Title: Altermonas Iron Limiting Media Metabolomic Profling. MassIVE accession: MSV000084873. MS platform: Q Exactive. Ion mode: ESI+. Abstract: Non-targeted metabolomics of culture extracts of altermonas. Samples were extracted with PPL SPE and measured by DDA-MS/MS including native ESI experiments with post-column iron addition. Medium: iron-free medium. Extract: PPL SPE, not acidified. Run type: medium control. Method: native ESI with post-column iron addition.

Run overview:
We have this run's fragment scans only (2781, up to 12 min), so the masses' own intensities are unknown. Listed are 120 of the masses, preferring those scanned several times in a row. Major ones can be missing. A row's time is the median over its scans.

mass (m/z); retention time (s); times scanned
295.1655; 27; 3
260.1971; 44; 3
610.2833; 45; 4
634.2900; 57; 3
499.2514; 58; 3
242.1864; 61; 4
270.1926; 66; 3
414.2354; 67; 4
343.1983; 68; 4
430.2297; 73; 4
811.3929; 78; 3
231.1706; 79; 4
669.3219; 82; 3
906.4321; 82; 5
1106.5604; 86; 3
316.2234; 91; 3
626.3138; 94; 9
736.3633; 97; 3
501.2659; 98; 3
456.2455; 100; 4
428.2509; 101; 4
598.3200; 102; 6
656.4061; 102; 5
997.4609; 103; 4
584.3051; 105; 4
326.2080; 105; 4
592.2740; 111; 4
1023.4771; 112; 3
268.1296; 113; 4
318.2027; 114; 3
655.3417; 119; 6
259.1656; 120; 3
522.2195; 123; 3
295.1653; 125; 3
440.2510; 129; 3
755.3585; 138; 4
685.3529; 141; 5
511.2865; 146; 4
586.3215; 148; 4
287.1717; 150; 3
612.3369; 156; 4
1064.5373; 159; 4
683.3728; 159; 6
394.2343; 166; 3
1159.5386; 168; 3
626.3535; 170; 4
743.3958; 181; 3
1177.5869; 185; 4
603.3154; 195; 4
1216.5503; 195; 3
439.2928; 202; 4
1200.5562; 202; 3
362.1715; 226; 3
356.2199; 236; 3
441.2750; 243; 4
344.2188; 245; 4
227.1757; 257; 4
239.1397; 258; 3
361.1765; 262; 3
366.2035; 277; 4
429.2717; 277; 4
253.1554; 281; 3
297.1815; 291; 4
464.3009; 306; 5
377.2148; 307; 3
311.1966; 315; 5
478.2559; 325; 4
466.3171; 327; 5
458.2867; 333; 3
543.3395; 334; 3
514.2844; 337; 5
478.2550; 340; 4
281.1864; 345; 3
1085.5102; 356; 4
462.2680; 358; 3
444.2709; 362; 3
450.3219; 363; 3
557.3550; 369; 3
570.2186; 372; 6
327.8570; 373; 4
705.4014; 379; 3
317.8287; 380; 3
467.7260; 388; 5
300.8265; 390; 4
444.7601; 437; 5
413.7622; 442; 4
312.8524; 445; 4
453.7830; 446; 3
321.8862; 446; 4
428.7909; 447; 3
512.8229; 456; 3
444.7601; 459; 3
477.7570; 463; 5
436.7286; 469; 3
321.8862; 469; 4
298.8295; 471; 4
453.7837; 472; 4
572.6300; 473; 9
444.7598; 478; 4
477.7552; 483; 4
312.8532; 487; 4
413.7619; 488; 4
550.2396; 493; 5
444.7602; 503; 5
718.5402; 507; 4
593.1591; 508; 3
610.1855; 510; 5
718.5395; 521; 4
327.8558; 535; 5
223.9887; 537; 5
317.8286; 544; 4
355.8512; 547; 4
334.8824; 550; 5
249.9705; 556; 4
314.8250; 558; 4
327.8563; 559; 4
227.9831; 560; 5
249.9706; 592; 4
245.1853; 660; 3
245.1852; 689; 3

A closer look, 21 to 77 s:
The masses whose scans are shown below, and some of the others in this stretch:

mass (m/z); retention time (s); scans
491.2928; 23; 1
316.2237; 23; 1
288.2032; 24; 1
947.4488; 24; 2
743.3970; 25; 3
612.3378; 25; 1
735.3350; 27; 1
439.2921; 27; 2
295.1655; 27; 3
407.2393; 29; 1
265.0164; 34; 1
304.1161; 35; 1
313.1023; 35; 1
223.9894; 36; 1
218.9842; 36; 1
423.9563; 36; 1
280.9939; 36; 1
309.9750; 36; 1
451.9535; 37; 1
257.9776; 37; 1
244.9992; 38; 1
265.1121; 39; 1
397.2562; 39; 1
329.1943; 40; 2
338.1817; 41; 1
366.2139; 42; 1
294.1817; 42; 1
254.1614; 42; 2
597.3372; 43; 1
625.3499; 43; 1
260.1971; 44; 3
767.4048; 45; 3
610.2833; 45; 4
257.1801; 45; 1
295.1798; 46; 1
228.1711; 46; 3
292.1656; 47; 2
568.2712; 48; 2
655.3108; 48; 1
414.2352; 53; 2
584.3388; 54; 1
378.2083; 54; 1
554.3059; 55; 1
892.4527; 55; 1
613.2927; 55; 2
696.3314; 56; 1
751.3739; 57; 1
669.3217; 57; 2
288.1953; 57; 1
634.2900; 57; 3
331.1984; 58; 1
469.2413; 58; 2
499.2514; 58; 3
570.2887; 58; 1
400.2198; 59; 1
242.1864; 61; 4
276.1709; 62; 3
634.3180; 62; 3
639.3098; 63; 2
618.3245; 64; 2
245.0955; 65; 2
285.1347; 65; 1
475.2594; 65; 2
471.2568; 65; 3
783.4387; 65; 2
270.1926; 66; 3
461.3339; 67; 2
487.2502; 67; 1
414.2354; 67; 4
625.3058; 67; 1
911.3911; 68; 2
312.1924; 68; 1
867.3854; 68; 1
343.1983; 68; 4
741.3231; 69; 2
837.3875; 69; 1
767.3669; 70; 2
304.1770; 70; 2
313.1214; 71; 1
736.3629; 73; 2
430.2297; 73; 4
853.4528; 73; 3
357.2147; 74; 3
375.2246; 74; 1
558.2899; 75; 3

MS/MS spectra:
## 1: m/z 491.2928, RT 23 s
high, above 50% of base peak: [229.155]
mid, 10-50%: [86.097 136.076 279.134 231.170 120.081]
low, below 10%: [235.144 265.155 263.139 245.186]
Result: Fragments with one fitting formula: 136.076 C8H10NO+, 120.081 C8H10N+, 86.097 C5H12N+. Possible markers: 136.076 (tyrosine immonium), 86.097 (leucine or isoleucine immonium).

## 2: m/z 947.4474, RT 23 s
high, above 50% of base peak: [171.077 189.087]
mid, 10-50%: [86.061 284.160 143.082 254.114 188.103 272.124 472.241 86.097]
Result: Tentatively CC(C)CC(NC(=O)CNC(=O)C1CC(O)CN1C(=O)C(NC(=O)CNC(=O)C1CC(O)CN1C(=O)C(Cc1ccccc1)NC(=O)CN)C(C)O)C(=O)N1CC(O)CC1C(=O)NCC(=O)O or a related isomer (C42H62N10O15, [M+H]+). Likely class: Carboxylic acids and derivatives.
Ranked candidates for C42H62N10O15 [M+H]+:
- CC(C)CC(NC(=O)CNC(=O)C1CC(O)CN1C(=O)C(NC(=O)CNC(=O)C1CC(O)CN1C(=O)C(Cc1ccccc1)NC(=O)CN)C(C)O)C(=O)N1CC(O)CC1C(=O)NCC(=O)O, p=0.34
- none of these, p=0.66
Fragment ions:
- 284.160 = C13H22N3O4+
- 272.124 = C11H18N3O5+
- 254.114 = C11H16N3O4+
- 189.087 = C7H13N2O4+
- 188.103 = C7H14N3O3+
- 171.077 = C7H11N2O3+
- 143.082 = C6H11N2O2+
- 86.097 = C5H12N+
- 86.061 = C4H8NO+

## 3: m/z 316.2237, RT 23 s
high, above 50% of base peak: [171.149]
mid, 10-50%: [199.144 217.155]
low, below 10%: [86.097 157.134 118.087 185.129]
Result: Tentatively CC(C)C(N)C(=O)NC(C(=O)NC(C(=O)O)C(C)C)C(C)C or a related isomer (C15H29N3O4, [M+H]+).
Ranked candidates for C15H29N3O4 [M+H]+:
- CC(C)C(N)C(=O)NC(C(=O)NC(C(=O)O)C(C)C)C(C)C, p=0.42
- none of these, p=0.58
Fragment ions:
- 217.155 = C10H21N2O3+ loss of C5H9NO
- 199.144 = C10H19N2O2+ loss of C5H11NO2
- 171.149 = C9H19N2O+ loss of C6H11NO3
- 157.134 = C8H17N2O+ loss of C7H13NO3
- 86.097 = C5H12N+

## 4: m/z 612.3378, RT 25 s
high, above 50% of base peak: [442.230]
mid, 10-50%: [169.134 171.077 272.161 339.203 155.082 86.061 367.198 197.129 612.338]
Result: Fragments with one fitting formula: 171.077 C7H11N2O3+, 169.134 C9H17N2O+, 155.082 C7H11N2O2+, 86.061 C4H8NO+.

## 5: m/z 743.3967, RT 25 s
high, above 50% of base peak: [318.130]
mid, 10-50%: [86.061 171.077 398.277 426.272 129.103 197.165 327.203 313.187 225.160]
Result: Fragments with one fitting formula: 171.077 C7H11N2O3+, 129.103 C6H13N2O+, 86.061 C4H8NO+.

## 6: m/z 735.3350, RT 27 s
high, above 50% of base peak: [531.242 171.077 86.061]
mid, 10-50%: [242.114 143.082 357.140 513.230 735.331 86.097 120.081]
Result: C32H47N8O12+; most likely C32H46N8O12 as [M+H]+. No structure assigned.
Ranked candidates for C32H46N8O12 [M+H]+:
- CC(NC(=O)CNC(=O)C1CC(O)CN1C(=O)C(Cc1ccccc1)NC(=O)CN)C(=O)NC(CC(=O)O)C(=O)NCC(=O)NC(C(=O)O)C(C)C (in silico), p=0.14
- none of these, p=0.86
Fragment ions:
- 735.331 = precursor
- 513.230 = C21H33N6O9+
- 242.114 = C10H16N3O4+
- 171.077 = C7H11N2O3+
- 143.082 = C6H11N2O2+
- 120.081 = C8H10N+
- 86.097 = C5H12N+
- 86.061 = C4H8NO+

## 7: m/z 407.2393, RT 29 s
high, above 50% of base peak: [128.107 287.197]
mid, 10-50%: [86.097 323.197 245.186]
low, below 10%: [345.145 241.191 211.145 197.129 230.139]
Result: Mass differences fit C6H10O5 to 245.186. Tentative formulas, best first: C18H35N2O8+ 0.89. If C18H35N2O8+: peaks explained: 323.197 C17H27N2O4+, 287.197 C14H27N2O4+, 245.186 C12H25N2O3+, 241.191 C13H25N2O2+, 230.139 C11H20NO4+, 211.145 C11H19N2O2+, 197.129 C10H17N2O2+, 128.107 C7H14NO+, 86.097 C5H12N+.

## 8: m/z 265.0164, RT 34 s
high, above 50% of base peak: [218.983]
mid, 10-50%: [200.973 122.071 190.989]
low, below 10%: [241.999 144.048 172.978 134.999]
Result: Likely metal adduct ion.

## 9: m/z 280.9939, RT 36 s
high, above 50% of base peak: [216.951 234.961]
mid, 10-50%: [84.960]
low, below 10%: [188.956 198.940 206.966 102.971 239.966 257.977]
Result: Likely inorganic or metal-containing ion.

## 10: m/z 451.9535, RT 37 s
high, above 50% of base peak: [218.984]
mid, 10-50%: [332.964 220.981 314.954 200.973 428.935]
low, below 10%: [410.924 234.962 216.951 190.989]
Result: Likely inorganic or metal-containing ion.

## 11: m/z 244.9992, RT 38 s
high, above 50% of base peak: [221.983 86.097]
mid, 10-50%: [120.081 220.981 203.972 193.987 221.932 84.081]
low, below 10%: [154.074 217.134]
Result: No annotation.

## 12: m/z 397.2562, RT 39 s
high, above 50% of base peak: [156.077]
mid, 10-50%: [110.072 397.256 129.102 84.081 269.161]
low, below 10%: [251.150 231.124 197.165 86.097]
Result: Tentatively CC(C)CC(NC(=O)C(N)CCCCN)C(=O)NC(Cc1cnc[nH]1)C(=O)O or a related isomer (C18H32N6O4, [M+H]+). Likely class: Polypeptides.
Ranked candidates for C18H32N6O4 [M+H]+:
- CC(C)CC(NC(=O)C(N)CCCCN)C(=O)NC(Cc1cnc[nH]1)C(=O)O, p=0.14
- CCC(C)C(NC(=O)C(N)CCCCN)C(=O)NC(Cc1cnc[nH]1)C(=O)O, p=0.12
- none of these, p=0.74
Fragment ions:
- 397.256 = precursor
- 269.161 = C12H21N4O3+ loss of C6H12N2O
- 251.150 = C12H19N4O2+ loss of C6H14N2O2
- 156.077 = C6H10N3O2+
- 129.102 = C6H13N2O+
- 110.072 = C5H8N3+
- 84.081 = C5H10N+

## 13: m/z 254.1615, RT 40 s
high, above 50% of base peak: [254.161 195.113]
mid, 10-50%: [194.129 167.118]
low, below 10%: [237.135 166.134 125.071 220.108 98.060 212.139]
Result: Tentatively Verpacamide A, NC(N)=NCCCC1NC(=O)C2CCCN2C1=O or a related isomer (C11H19N5O2, [M+H]+). Likely class: Carboxylic acids and derivatives.
Fragment ions:
- 254.161 = precursor
- 237.135 = C11H17N4O2+ loss of NH3
- 195.113 = C10H15N2O2+ loss of CH5N3
- 194.129 = C10H16N3O+ loss of CH4N2O
- 167.118 = C9H15N2O+ loss of C2H5N3O
- 166.134 = C9H16N3+ loss of C2H4N2O2
- 125.071 = C6H9N2O+ loss of C5H11N3O
- 98.060 = C5H8NO+ loss of C6H12N4O

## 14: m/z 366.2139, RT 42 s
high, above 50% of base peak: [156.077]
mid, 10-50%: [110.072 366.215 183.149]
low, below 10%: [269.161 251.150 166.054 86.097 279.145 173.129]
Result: Tentatively CC(C)CC(NC(=O)C1CCCN1)C(=O)NC(Cc1cnc[nH]1)C(=O)O or a related isomer (C17H27N5O4, [M+H]+). Likely class: Carboxylic acids and derivatives.
Ranked candidates for C17H27N5O4 [M+H]+:
- CC(C)CC(NC(=O)C1CCCN1)C(=O)NC(Cc1cnc[nH]1)C(=O)O, p=0.24
- CCC(C)C(NC(=O)C1CCCN1)C(=O)NC(Cc1cnc[nH]1)C(=O)O, p=0.08
- none of these, p=0.68
Fragment ions:
- 366.215 = precursor
- 269.161 = C12H21N4O3+ loss of C5H7NO
- 251.150 = C12H19N4O2+ loss of C5H9NO2
- 183.149 = C10H19N2O+ loss of C7H9N3O3
- 156.077 = C6H10N3O2+
- 110.072 = C5H8N3+

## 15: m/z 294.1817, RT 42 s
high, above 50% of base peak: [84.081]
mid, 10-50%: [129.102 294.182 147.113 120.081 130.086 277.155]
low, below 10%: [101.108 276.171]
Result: Tentatively Lysylphenylalanine, NCCCCC(N)C(=O)NC(Cc1ccccc1)C(=O)O or a related isomer (C15H23N3O3, [M+H]+). Likely class: Carboxylic acids and derivatives.
Fragment ions:
- 294.182 = precursor
- 277.155 = C15H21N2O3+ loss of NH3
- 147.113 = C6H15N2O2+ loss of C9H9NO
- 130.086 = C6H12NO2+ loss of C9H12N2O
- 129.102 = C6H13N2O+ loss of C9H11NO2
- 120.081 = C8H10N+ loss of C7H14N2O3
- 101.108 = C5H13N2+ loss of C10H11NO3
- 84.081 = C5H10N+

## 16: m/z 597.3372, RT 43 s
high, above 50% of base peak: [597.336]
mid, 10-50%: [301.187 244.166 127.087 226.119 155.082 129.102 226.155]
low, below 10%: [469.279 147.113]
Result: Fragments with one fitting formula: 155.082 C7H11N2O2+, 147.113 C6H15N2O2+, 129.102 C6H13N2O+, 127.087 C6H11N2O+. Tentative formulas, best first: C26H45N8O8+ 0.09.

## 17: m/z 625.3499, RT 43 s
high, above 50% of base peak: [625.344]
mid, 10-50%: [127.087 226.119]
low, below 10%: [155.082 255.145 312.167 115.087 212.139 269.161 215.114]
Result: Fragments with one fitting formula: 155.082 C7H11N2O2+, 127.087 C6H11N2O+, 115.087 C5H11N2O+.

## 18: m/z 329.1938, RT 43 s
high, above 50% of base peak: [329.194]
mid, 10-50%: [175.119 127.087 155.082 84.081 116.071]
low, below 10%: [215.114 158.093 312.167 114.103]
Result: Likely H-Gly-Pro-Arg-OH, NCC(=O)N1CCCC1C(=O)NC(CCCN=C(N)N)C(=O)O or a close isomer (C13H24N6O4, [M+H]+). Likely class: Polypeptides.
Fragment ions:
- 329.194 = precursor
- 312.167 = C13H22N5O4+ loss of NH3
- 215.114 = C8H15N4O3+ loss of C5H10N2O
- 175.119 = C6H15N4O2+ loss of C7H10N2O2
- 158.093 = C6H12N3O2+ loss of C7H13N3O2
- 155.082 = C7H11N2O2+ loss of C6H14N4O2
- 127.087 = C6H11N2O+
- 116.071 = C5H10NO2+
- 114.103 = C5H12N3+
- 84.081 = C5H10N+

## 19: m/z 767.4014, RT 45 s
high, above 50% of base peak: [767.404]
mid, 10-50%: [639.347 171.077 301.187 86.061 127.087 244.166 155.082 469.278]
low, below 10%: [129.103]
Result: Ion formula probably C33H55N10O11+.
Fragment ions:
- 767.404 = precursor
- 301.187 = C13H25N4O4+
- 244.166 = C11H22N3O3+
- 171.077 = C7H11N2O3+
- 155.082 = C7H11N2O2+
- 129.103 = C6H13N2O+
- 127.087 = C6H11N2O+
- 86.061 = C4H8NO+

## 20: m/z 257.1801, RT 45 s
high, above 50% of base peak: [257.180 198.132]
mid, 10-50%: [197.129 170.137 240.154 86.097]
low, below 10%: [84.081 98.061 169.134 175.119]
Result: Mass differences fit NH3 to 240.154. Fragments with one fitting formula: 86.097 C5H12N+, 84.081 C5H10N+. Possible markers: 86.097 (leucine or isoleucine immonium). Tentative formulas, best first: C12H25N4S+ 0.24.

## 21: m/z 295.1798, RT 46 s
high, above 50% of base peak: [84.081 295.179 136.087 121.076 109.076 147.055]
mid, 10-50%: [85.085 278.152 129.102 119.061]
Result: Mass differences fit NH3 to 278.152. Fragments with one fitting formula: 129.102 C6H13N2O+, 121.076 C7H9N2+, 119.061 C7H7N2+, 109.076 C6H9N2+, 84.081 C5H10N+. Possible markers: 84.081 (lysine or pipecolate immonium).

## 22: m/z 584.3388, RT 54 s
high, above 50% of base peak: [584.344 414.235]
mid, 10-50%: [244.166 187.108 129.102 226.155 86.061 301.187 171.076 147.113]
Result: Fragments with one fitting formula: 171.076 C7H11N2O3+, 147.113 C6H15N2O2+, 129.102 C6H13N2O+, 86.061 C4H8NO+.

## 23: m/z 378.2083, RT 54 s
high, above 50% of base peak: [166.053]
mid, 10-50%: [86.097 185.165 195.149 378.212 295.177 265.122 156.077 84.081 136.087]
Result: C16H32N3O5S+; most likely C16H31N3O5S as [M+H]+. No structure assigned. Likely class: Polypeptides.
Ranked candidates for C16H31N3O5S [M+H]+:
- CC(C)CC(N)C(=O)NC(C(=O)NC(CCS(C)=O)C(=O)O)C(C)C (in silico), p=0.12
- CCC(C)C(N)C(=O)NC(C(=O)NC(CCS(C)=O)C(=O)O)C(C)C (in silico), p=0.07
- none of these, p=0.81
Fragment ions:
- 265.122 = C10H21N2O4S+ loss of C6H11NO
- 195.149 = C11H19N2O+ loss of C5H13NO4S
- 185.165 = C10H21N2O+ loss of C6H11NO4S
- 166.053 = C5H12NO3S+
- 156.077 = C6H10N3O2+
- 136.087 = C7H10N3+
- 86.097 = C5H12N+
- 84.081 = C5H10N+

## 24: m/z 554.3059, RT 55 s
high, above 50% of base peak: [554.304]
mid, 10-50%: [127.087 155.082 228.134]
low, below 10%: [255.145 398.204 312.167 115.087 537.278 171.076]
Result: Ion formula probably C23H40N9O7+.
Ranked candidates for C23H39N9O7 [M+H]+:
- CC(NC(=O)C1CCCN1C(=O)CN)C(=O)NCC(=O)N1CCCC1C(=O)NC(CCCN=C(N)N)C(=O)O, p=0.21
- none of these, p=0.79
Fragment ions:
- 554.304 = precursor
- 537.278 = C23H37N8O7+ loss of NH3
- 398.204 = C17H28N5O6+ loss of C6H12N4O
- 312.167 = C13H22N5O4+
- 228.134 = C10H18N3O3+
- 171.076 = C7H11N2O3+
- 155.082 = C7H11N2O2+
- 127.087 = C6H11N2O+
- 115.087 = C5H11N2O+

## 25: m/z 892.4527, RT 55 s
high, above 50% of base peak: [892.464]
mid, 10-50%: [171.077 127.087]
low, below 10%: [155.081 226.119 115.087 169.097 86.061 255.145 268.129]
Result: Fragments with one fitting formula: 171.077 C7H11N2O3+, 127.087 C6H11N2O+, 115.087 C5H11N2O+, 86.061 C4H8NO+.

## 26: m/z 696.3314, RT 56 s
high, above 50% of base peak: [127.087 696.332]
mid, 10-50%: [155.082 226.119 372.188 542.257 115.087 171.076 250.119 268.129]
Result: C29H46N9O11+; most likely C29H45N9O11 as [M+H]+. No structure assigned.
Ranked candidates for C29H45N9O11 [M+H]+:
- CC(NC(=O)CNC(=O)C(CCC(N)=O)NC(=O)C1CCCN1C(=O)CNC(=O)C1CC(O)CN1C(=O)C1CCCN1C(=O)CN)C(=O)O (in silico), p=0.21
- none of these, p=0.79
Fragment ions:
- 696.332 = precursor
- 542.257 = C22H36N7O9+ loss of C7H10N2O2
- 268.129 = C12H18N3O4+
- 250.119 = C12H16N3O3+
- 226.119 = C10H16N3O3+
- 171.076 = C7H11N2O3+
- 155.082 = C7H11N2O2+
- 127.087 = C6H11N2O+
- 115.087 = C5H11N2O+

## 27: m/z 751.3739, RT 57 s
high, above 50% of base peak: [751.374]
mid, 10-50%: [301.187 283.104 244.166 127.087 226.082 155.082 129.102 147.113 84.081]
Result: C32H51N10O11+; most likely C32H50N10O11 as [M+H]+. No structure assigned.
Fragment ions:
- 751.374 = precursor
- 301.187 = C13H25N4O4+
- 244.166 = C11H22N3O3+
- 226.082 = C9H12N3O4+
- 155.082 = C7H11N2O2+
- 147.113 = C6H15N2O2+
- 129.102 = C6H13N2O+
- 127.087 = C6H11N2O+
- 84.081 = C5H10N+

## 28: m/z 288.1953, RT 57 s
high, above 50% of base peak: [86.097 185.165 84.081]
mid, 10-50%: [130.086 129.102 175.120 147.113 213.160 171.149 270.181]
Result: Fragments with one fitting formula: 130.086 C6H12NO2+, 86.097 C5H12N+, 84.081 C5H10N+. Possible markers: 86.097 (leucine or isoleucine immonium), 84.081 (lysine or pipecolate immonium).

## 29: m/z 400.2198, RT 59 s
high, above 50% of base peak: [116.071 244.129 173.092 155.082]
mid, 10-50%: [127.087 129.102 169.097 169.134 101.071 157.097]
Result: C17H30N5O6+; most likely C17H29N5O6 as [M+H]+. No structure assigned. Likely class: Polypeptides.
Fragment ions:
- 244.129 = C10H18N3O4+ loss of C7H12N2O2
- 173.092 = C7H13N2O3+
- 169.134 = C9H17N2O+
- 169.097 = C8H13N2O2+
- 157.097 = C7H13N2O2+
- 155.082 = C7H11N2O2+
- 129.102 = C6H13N2O+
- 127.087 = C6H11N2O+
- 116.071 = C5H10NO2+
- 101.071 = C4H9N2O+

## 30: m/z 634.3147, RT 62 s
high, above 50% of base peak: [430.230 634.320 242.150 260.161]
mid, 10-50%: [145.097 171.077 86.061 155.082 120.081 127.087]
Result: Fragments with one fitting formula: 171.077 C7H11N2O3+, 155.082 C7H11N2O2+, 145.097 C6H13N2O2+, 127.087 C6H11N2O+, 120.081 C8H10N+, 86.061 C4H8NO+. Possible markers: 120.081 (phenylalanine immonium). Tentative formulas, best first: C23H48N5O15+ 0.28.

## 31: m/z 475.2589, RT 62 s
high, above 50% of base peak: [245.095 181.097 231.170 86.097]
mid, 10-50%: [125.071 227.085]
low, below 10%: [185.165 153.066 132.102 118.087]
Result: Fragments with one fitting formula: 132.102 C6H14NO2+, 125.071 C6H9N2O+, 86.097 C5H12N+. Possible markers: 86.097 (leucine or isoleucine immonium). Tentative formulas, best first: C29H35N2O4+ 0.22.

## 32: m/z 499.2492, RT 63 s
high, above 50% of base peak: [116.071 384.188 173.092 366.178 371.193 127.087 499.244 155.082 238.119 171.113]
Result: Fragments with one fitting formula: 173.092 C7H13N2O3+, 171.113 C8H15N2O2+, 155.082 C7H11N2O2+, 127.087 C6H11N2O+, 116.071 C5H10NO2+. Tentative formulas, best first: C25H35N6O3S+ 0.12.

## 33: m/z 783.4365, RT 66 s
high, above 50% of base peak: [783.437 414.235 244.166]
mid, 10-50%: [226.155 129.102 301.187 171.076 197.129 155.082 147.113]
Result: Ion formula probably C34H59N10O11+.
Fragment ions:
- 783.437 = precursor
- 301.187 = C13H25N4O4+
- 244.166 = C11H22N3O3+
- 226.155 = C11H20N3O2+
- 197.129 = C10H17N2O2+
- 171.076 = C7H11N2O3+
- 155.082 = C7H11N2O2+
- 147.113 = C6H15N2O2+
- 129.102 = C6H13N2O+

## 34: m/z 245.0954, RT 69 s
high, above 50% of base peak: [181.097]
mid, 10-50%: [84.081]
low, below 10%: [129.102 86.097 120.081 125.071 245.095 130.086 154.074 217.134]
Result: Composition C10H17N2O3S+; not identified further. Likely class: Carboxylic acids and derivatives.
Fragment ions:
- 245.095 = precursor
- 181.097 = C9H13N2O2+ loss of CH4OS
- 129.102 = C6H13N2O+ loss of C4H4O2S
- 125.071 = C6H9N2O+ loss of C4H8O2S
- 120.081 = C8H10N+ loss of C2H7NO3S
- 86.097 = C5H12N+ loss of C5H5NO3S
- 84.081 = C5H10N+ loss of C5H7NO3S

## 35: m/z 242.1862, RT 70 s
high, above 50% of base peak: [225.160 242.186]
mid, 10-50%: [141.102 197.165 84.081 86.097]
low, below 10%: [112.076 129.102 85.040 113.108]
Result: C12H24N3O2+; most likely C12H23N3O2 as [M+H]+. No structure assigned.
Ranked candidates for C12H23N3O2 [M+H]+:
- 3-(4-aminobutyl)-6-(2-methylpropyl)piperazine-2,5-dione, CC(C)CC1NC(=O)C(CCCCN)NC1=O, p=0.24
- 3-(4-aminobutyl)-6-[(2S)-butan-2-yl]piperazine-2,5-dione, CCC(C)C1NC(=O)C(CCCCN)NC1=O (in silico), p=0.10
- none of these, p=0.66
Fragment ions:
- 242.186 = precursor
- 225.160 = C12H21N2O2+ loss of NH3
- 197.165 = C11H21N2O+ loss of CH3NO
- 141.102 = C7H13N2O+ loss of C5H11NO
- 129.102 = C6H13N2O+ loss of C6H11NO
- 113.108 = C6H13N2+ loss of C6H11NO2
- 112.076 = C6H10NO+ loss of C6H14N2O
- 86.097 = C5H12N+ loss of C7H12N2O2
- 85.040 = C3H5N2O+ loss of C9H19NO
- 84.081 = C5H10N+ loss of C7H14N2O2

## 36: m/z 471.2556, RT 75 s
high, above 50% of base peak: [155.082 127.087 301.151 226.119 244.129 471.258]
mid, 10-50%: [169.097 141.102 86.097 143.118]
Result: C20H35N6O7+; most likely C20H34N6O7 as [M+H]+. No structure assigned. Likely class: Polypeptides.
Ranked candidates for C20H34N6O7 [M+H]+:
- CC(N)C(=O)NC(C(=O)NCC(=O)N1CCCC1C(=O)NC(C)C(=O)NCC(=O)O)C(C)C (in silico), p=0.11
- none of these, p=0.89
Fragment ions:
- 471.258 = precursor
- 301.151 = C12H21N4O5+ loss of C8H14N2O2
- 244.129 = C10H18N3O4+
- 226.119 = C10H16N3O3+
- 169.097 = C8H13N2O2+
- 155.082 = C7H11N2O2+
- 143.118 = C7H15N2O+
- 141.102 = C7H13N2O+
- 127.087 = C6H11N2O+
- 86.097 = C5H12N+

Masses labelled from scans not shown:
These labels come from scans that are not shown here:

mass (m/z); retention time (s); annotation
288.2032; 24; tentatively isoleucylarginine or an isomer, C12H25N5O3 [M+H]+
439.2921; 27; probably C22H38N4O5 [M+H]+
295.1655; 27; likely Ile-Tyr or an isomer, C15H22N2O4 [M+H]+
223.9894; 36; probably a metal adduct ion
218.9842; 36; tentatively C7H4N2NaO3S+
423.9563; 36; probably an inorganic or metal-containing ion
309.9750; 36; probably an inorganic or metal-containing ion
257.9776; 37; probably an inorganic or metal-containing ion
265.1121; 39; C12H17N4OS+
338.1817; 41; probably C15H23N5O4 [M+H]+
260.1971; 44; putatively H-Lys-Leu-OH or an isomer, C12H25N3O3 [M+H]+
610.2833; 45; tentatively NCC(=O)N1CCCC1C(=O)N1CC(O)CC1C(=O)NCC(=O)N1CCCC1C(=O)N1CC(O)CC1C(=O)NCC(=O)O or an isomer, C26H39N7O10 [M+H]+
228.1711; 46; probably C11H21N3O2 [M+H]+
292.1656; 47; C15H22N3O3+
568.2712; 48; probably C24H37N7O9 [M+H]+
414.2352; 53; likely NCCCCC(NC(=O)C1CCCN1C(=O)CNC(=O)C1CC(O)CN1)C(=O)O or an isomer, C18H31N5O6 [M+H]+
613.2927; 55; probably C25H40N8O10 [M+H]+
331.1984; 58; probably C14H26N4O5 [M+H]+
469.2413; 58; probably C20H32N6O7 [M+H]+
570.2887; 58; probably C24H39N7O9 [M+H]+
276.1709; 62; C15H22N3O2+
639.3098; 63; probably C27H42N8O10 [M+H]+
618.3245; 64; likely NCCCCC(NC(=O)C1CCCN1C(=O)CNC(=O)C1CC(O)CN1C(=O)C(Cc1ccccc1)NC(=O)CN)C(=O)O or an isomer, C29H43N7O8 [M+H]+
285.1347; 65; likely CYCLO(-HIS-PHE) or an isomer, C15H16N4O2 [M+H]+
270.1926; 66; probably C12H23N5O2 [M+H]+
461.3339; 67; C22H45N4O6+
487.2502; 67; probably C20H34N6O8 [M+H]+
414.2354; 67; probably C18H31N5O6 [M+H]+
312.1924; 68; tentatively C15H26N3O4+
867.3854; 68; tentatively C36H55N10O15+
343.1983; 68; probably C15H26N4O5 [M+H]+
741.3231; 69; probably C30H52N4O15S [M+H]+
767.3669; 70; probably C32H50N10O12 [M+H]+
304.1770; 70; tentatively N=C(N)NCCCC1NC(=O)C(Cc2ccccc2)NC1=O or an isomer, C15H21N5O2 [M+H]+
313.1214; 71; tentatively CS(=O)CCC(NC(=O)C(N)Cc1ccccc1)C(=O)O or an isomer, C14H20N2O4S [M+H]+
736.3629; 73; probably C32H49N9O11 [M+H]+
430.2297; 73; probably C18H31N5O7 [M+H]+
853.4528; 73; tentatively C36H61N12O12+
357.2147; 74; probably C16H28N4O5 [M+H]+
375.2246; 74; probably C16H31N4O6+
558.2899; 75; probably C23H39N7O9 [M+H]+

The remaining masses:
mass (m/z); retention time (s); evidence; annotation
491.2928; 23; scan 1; unknown
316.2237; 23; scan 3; tentatively CC(C)C(N)C(=O)NC(C(=O)NC(C(=O)O)C(C)C)C(C)C or an isomer, C15H29N3O4 [M+H]+
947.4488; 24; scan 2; tentatively CC(C)CC(NC(=O)CNC(=O)C1CC(O)CN1C(=O)C(NC(=O)CNC(=O)C1CC(O)CN1C(=O)C(Cc1ccccc1)NC(=O)CN)C(C)O)C(=O)N1CC(O)CC1C(=O)NCC(=O)O or an isomer, C42H62N10O15 [M+H]+
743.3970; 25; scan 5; unknown
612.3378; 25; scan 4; unknown
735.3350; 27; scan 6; probably C32H46N8O12 [M+H]+
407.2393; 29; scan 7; unknown
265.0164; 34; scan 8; probably a metal adduct ion
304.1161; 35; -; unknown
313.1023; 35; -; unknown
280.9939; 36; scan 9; probably an inorganic or metal-containing ion
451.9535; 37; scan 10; probably an inorganic or metal-containing ion
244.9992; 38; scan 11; unknown
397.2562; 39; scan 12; tentatively CC(C)CC(NC(=O)C(N)CCCCN)C(=O)NC(Cc1cnc[nH]1)C(=O)O or an isomer, C18H32N6O4 [M+H]+
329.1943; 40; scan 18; likely H-Gly-Pro-Arg-OH or an isomer, C13H24N6O4 [M+H]+
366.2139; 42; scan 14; tentatively CC(C)CC(NC(=O)C1CCCN1)C(=O)NC(Cc1cnc[nH]1)C(=O)O or an isomer, C17H27N5O4 [M+H]+
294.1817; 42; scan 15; tentatively Lysylphenylalanine or an isomer, C15H23N3O3 [M+H]+
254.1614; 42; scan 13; tentatively Verpacamide A or an isomer, C11H19N5O2 [M+H]+
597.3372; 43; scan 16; unknown
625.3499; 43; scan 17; unknown
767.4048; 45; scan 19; tentatively C33H55N10O11+
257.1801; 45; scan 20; unknown
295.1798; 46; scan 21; unknown
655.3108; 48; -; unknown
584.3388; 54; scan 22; unknown
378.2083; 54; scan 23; probably C16H31N3O5S [M+H]+
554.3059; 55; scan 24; tentatively C23H40N9O7+
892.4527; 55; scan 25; unknown
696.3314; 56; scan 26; probably C29H45N9O11 [M+H]+
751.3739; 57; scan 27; probably C32H50N10O11 [M+H]+
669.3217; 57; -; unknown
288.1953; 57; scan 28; unknown
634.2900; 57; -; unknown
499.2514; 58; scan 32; unknown
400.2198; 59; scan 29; probably C17H29N5O6 [M+H]+
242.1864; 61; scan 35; probably C12H23N3O2 [M+H]+
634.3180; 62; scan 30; unknown
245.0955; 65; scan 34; C10H17N2O3S+
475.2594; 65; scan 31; unknown
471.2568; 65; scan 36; probably C20H34N6O7 [M+H]+
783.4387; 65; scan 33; tentatively C34H59N10O11+
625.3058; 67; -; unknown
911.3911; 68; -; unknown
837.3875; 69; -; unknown